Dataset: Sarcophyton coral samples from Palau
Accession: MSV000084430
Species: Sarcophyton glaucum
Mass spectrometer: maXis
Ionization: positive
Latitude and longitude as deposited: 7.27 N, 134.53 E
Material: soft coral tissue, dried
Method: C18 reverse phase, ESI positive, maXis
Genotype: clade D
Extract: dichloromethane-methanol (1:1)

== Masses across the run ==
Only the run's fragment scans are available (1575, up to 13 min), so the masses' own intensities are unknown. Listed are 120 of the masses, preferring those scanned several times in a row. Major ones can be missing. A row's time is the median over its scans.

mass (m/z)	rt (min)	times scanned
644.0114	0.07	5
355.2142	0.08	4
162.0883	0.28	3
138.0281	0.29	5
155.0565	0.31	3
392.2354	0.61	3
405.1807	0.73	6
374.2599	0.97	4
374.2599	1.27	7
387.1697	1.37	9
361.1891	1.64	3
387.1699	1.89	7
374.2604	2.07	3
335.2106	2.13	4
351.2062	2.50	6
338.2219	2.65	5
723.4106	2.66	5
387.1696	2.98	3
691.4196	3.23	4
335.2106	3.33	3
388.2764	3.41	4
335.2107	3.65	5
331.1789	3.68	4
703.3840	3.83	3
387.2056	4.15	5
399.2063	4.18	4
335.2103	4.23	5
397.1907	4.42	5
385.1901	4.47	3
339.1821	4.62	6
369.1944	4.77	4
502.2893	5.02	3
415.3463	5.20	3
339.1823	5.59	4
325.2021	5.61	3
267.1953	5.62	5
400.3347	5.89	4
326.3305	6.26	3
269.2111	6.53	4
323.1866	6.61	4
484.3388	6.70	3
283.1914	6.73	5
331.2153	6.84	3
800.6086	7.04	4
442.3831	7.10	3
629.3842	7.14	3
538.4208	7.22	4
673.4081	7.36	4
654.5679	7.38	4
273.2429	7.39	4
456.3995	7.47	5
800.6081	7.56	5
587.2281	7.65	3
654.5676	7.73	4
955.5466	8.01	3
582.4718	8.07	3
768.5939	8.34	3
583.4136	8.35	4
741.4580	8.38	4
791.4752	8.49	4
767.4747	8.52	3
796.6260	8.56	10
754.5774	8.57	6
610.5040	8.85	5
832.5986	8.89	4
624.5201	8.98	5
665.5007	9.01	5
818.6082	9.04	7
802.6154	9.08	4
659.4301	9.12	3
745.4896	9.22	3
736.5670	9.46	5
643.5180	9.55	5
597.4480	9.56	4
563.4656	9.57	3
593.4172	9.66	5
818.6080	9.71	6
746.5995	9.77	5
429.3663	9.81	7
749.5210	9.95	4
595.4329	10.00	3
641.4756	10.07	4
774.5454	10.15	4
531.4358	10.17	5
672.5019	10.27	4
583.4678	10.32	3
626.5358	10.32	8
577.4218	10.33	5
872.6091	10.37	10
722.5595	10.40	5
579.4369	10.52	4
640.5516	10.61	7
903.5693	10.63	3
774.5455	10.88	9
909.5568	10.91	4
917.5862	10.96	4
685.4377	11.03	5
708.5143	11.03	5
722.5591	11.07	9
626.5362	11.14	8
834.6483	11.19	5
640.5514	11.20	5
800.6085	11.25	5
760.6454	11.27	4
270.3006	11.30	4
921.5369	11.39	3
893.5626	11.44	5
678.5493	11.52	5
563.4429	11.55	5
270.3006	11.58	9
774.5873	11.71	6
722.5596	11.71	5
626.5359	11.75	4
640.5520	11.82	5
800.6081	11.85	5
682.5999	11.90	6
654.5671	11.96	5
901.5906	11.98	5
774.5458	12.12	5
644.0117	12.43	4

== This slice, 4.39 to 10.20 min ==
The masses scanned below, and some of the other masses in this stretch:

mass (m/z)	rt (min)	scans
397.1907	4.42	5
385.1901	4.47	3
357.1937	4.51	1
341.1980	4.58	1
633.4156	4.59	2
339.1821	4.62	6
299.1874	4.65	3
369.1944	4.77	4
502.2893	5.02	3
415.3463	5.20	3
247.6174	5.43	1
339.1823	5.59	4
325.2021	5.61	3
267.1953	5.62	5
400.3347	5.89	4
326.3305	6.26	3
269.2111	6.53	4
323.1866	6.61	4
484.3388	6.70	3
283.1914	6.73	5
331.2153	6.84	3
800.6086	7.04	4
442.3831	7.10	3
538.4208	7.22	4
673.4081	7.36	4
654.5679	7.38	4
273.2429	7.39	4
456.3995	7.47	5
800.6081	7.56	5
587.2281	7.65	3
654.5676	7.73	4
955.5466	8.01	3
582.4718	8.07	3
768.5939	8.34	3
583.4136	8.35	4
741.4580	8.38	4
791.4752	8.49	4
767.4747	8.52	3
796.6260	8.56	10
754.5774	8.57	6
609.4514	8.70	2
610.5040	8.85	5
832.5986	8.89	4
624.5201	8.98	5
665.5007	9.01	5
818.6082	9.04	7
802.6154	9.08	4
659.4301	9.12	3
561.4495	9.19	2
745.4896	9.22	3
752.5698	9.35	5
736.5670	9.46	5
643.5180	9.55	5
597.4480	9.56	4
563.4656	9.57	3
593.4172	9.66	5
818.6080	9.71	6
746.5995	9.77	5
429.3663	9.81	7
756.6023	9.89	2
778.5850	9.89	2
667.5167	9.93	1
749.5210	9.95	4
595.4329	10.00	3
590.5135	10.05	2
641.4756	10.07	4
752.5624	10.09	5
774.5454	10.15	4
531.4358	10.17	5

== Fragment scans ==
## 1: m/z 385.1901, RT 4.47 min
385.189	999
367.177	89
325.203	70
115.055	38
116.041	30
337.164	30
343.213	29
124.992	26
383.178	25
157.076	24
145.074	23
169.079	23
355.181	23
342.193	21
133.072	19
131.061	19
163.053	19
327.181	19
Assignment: Small ions: 157.076 C10H9N2+. No confident formula. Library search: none.

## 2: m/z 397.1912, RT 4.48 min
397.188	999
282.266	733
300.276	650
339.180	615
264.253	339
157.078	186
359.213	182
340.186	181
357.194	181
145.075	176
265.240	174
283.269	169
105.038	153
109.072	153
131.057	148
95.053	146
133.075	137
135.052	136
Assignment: No confident formula. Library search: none.

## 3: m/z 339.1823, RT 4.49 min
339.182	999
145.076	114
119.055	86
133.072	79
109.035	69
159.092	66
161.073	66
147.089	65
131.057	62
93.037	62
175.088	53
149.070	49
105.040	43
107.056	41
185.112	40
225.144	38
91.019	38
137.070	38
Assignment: Ion formula probably C19H23N4O2+. This scan alone may not settle the call.

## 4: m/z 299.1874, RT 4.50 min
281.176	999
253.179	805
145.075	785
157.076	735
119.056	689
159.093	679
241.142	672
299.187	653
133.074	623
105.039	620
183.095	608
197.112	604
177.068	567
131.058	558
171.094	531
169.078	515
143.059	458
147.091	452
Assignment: Mass differences fit H2O to 281.176. Small ions: 157.076 C10H9N2+. No confident formula. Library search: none.

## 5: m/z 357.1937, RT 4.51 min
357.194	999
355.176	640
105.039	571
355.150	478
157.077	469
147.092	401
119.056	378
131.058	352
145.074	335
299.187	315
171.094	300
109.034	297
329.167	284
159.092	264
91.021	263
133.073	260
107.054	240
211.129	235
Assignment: Ion formula probably C19H25N4O3+. This ion alone may not settle the call.

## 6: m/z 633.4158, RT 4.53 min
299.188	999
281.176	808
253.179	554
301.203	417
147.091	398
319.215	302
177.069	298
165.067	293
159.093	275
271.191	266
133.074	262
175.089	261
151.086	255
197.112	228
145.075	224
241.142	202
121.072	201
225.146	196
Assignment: Ion formula probably C40H57O6+. This ion alone may not settle the call. Much of the strong signal is not assigned to this ion.

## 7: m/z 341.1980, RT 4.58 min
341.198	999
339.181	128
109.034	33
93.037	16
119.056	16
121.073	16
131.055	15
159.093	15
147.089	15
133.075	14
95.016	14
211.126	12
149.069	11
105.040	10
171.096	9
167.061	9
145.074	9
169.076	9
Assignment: Ion formula probably C18H29O6+. May be an in-source fragment.

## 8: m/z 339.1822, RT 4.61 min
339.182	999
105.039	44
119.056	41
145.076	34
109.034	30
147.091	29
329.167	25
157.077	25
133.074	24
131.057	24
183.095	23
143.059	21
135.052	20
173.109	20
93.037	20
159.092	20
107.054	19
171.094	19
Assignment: Ion formula probably C19H23N4O2+. This scan alone may not settle the call.

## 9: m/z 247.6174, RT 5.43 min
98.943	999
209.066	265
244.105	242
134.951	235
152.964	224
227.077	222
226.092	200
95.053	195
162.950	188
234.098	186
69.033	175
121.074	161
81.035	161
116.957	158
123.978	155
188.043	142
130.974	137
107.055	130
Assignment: No confident formula. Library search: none.

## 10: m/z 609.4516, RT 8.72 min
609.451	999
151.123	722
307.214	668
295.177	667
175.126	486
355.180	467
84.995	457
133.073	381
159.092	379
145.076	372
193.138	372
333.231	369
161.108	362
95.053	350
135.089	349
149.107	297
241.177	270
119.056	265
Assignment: Small ions: 161.108 C10H13N2+, 151.123 C9H15N2+, 145.076 C9H9N2+. No confident formula. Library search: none.

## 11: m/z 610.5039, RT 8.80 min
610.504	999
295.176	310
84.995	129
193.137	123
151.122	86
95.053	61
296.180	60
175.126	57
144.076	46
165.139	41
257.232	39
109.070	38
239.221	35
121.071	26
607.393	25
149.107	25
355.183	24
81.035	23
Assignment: Small ions: 165.139 C10H17N2+, 149.107 C9H13N2+. No confident formula. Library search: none.

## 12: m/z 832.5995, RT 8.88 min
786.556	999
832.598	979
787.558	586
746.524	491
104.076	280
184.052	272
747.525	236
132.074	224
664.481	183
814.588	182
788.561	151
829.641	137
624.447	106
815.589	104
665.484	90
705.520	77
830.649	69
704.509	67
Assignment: Mass differences fit H2O to 814.588, C2H6O to 786.556. No confident formula. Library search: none.

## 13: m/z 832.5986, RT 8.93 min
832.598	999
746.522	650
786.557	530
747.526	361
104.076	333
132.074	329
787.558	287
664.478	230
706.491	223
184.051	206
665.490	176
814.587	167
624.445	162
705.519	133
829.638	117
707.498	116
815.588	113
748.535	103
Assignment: Mass differences fit H2O to 814.587, C2H6O to 786.557. No confident formula. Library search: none.

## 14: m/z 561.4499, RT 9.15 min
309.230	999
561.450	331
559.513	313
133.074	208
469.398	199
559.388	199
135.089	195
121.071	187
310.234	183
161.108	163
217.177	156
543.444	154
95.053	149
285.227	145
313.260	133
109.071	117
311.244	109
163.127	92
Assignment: No confident formula. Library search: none.

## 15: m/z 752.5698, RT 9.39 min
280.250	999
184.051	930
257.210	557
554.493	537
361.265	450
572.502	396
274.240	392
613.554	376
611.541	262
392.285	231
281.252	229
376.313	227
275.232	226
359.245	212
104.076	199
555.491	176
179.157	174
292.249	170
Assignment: Ion formula probably C43H78NO9+.

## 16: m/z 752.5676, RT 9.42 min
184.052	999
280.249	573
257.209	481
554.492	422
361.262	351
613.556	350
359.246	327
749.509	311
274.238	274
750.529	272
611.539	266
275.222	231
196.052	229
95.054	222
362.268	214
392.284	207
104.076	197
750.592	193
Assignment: Ion formula probably C43H78NO9+. Estimated probability 0.51.
Annotated peaks:
- 184.052 = C12H8O2+•
- 196.052 = C13H8O2+•
- 274.238 = C15H32NO3+
- 275.222 = C15H31O4+
- 359.246 = C22H33NO3+•
- 361.262 = C22H35NO3+•
- 362.268 = C22H36NO3+
- 554.492 = C37H64NO2+
- 611.539 = C41H71O3+
- 613.556 = C41H73O3+

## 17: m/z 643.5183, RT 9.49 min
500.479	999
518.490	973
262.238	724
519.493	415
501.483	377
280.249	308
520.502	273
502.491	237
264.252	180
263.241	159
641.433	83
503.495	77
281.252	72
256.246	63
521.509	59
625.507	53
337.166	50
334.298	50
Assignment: Ion formula probably C36H72N2O5P+. This ion alone may not settle the call.

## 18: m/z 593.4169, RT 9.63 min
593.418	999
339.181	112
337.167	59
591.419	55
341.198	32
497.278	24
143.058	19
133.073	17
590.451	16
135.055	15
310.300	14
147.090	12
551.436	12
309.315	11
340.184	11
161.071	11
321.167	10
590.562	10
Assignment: No confident formula. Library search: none.

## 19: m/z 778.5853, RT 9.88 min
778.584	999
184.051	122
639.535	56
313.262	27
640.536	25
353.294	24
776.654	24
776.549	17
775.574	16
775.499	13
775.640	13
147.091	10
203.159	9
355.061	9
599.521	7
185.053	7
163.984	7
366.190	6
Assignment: Ion formula probably C43H81NNaO9+. This ion alone may not settle the call. Estimated probability 0.59.
Annotated peaks:
- 184.051 = C12H8O2+•
- 639.535 = C42H71O4+
- 778.584 = C43H81NNaO9+ (precursor)

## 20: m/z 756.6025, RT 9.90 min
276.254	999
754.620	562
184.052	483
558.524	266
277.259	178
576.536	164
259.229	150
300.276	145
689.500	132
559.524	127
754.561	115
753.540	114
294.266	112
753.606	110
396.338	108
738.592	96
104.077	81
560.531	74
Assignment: Ion formula probably C43H82NO9+. This scan alone may not settle the call. Estimated probability 0.73.
Annotated peaks:
- 184.052 = C12H8O2+•
- 259.229 = C18H29N+•
- 276.254 = C15H34NO3+
- 396.338 = C28H44O+•
- 558.524 = C37H68NO2+
- 559.524 = C41H67+
- 576.536 = C37H70NO3+

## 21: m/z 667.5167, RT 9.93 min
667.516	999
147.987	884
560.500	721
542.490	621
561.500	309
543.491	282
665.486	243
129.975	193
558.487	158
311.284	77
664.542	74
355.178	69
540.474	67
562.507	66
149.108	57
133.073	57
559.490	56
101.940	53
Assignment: Small ions: 149.108 C9H13N2+. Tentative formulas, best first: C36H73N2NaO5P+ 0.30. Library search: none.

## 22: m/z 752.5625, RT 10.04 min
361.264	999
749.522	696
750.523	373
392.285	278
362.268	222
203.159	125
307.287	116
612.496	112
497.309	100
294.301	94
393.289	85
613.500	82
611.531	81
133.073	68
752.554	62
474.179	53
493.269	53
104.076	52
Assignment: Ion formula probably C43H79NO7P+. This scan alone may not settle the call.

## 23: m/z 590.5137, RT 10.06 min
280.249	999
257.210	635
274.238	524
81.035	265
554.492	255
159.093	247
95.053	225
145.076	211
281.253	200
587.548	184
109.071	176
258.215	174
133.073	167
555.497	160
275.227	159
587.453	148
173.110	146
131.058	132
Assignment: Mass differences fit 2 H2O to 554.492. Small ions: 145.076 C9H9N2+. No confident formula. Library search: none.

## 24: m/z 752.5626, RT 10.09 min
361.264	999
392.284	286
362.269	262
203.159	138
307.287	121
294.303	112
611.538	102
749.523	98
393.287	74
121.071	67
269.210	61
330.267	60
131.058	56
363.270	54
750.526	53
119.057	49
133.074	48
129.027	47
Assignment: Tentatively the lipid PE O-38:5 (C43H78NO7P, [M+H]+). This scan alone may not settle the call. Estimated probability 0.62.
Annotated peaks:
- 611.538 = C41H71O3+

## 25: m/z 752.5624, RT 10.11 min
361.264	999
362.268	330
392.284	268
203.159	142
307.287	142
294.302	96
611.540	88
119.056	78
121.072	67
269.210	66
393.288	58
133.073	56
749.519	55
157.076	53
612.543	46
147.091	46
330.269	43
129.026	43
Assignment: Tentatively the lipid PE O-38:5 (C43H78NO7P, [M+H]+). This scan alone may not settle the call. Estimated probability 0.64.
Annotated peaks:
- 611.540 = C41H71O3+

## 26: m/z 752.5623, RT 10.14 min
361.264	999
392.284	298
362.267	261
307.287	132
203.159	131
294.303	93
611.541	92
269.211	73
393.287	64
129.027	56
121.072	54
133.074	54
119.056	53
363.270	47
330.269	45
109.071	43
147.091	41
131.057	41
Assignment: Ion formula probably C43H79NO7P+. This scan alone may not settle the call.

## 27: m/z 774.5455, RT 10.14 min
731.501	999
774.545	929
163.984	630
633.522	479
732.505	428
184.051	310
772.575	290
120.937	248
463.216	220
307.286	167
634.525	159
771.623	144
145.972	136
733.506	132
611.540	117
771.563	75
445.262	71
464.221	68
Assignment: Tentatively the lipid PE O-38:5 (C43H78NO7P, [M+Na]+). This ion alone may not settle the call. Estimated probability 0.51.
Annotated peaks:
- 611.540 = C41H71O3+
- 633.522 = C41H70NaO3+
- 731.501 = C41H73NaO7P+ (loss of C2H5N)
- 774.545 = C43H78NNaO7P+ (precursor)

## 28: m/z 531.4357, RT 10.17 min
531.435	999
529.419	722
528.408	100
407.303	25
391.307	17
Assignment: Tentative formulas, best first: C29H59N2O6+ 0.11; C33H59N2OS+ 0.09. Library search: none.

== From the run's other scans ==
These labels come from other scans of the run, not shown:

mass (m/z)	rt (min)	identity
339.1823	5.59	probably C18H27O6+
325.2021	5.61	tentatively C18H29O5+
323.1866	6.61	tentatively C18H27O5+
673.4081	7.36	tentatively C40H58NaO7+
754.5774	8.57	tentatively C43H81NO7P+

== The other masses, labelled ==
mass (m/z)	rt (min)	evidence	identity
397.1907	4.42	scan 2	unlabelled
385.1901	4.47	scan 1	unlabelled
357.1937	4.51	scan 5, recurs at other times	tentatively C19H25N4O3+ (perhaps background, or a peak's tail)
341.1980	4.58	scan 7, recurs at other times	tentatively C18H29O6+ (perhaps background, or a peak's tail)
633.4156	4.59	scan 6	tentatively C40H57O6+ (the spectrum may be mixed)
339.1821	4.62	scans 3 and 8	tentatively C19H23N4O2+
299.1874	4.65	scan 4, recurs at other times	unlabelled (perhaps background, or a peak's tail)
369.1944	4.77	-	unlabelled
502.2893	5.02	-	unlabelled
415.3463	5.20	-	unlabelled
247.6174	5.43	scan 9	unlabelled
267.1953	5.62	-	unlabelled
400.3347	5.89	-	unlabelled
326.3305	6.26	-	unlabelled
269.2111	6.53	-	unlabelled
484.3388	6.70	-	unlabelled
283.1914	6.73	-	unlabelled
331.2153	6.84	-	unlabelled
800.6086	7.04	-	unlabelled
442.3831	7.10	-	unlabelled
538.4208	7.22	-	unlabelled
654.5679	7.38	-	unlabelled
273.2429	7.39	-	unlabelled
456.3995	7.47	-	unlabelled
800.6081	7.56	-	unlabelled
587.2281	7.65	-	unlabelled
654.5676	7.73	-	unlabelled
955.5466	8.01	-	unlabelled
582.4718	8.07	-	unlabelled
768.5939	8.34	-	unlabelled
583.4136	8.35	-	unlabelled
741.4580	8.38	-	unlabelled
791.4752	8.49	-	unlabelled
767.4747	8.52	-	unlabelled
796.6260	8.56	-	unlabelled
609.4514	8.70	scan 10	unlabelled
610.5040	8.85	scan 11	unlabelled
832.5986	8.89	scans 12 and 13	unlabelled
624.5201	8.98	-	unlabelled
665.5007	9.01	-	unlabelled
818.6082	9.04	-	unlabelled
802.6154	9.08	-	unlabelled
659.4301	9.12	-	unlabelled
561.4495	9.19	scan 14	unlabelled
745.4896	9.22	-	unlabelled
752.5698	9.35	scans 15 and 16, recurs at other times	tentatively C43H78NO9+ (perhaps background, or a peak's tail)
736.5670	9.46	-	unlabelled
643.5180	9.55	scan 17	tentatively C36H72N2O5P+
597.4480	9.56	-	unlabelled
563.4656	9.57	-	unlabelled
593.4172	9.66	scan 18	unlabelled
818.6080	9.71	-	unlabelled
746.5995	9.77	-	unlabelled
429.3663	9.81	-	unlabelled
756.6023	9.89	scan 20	tentatively C43H82NO9+
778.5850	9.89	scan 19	tentatively C43H81NNaO9+
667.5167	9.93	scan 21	unlabelled
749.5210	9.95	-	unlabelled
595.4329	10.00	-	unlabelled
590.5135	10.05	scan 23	unlabelled
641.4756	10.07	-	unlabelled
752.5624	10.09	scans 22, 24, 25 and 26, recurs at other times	tentatively PE O-38:5, C43H78NO7P [M+H]+ (perhaps background, or a peak's tail)
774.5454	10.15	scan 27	tentatively PE O-38:5, C43H78NO7P [M+Na]+
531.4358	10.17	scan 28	unlabelled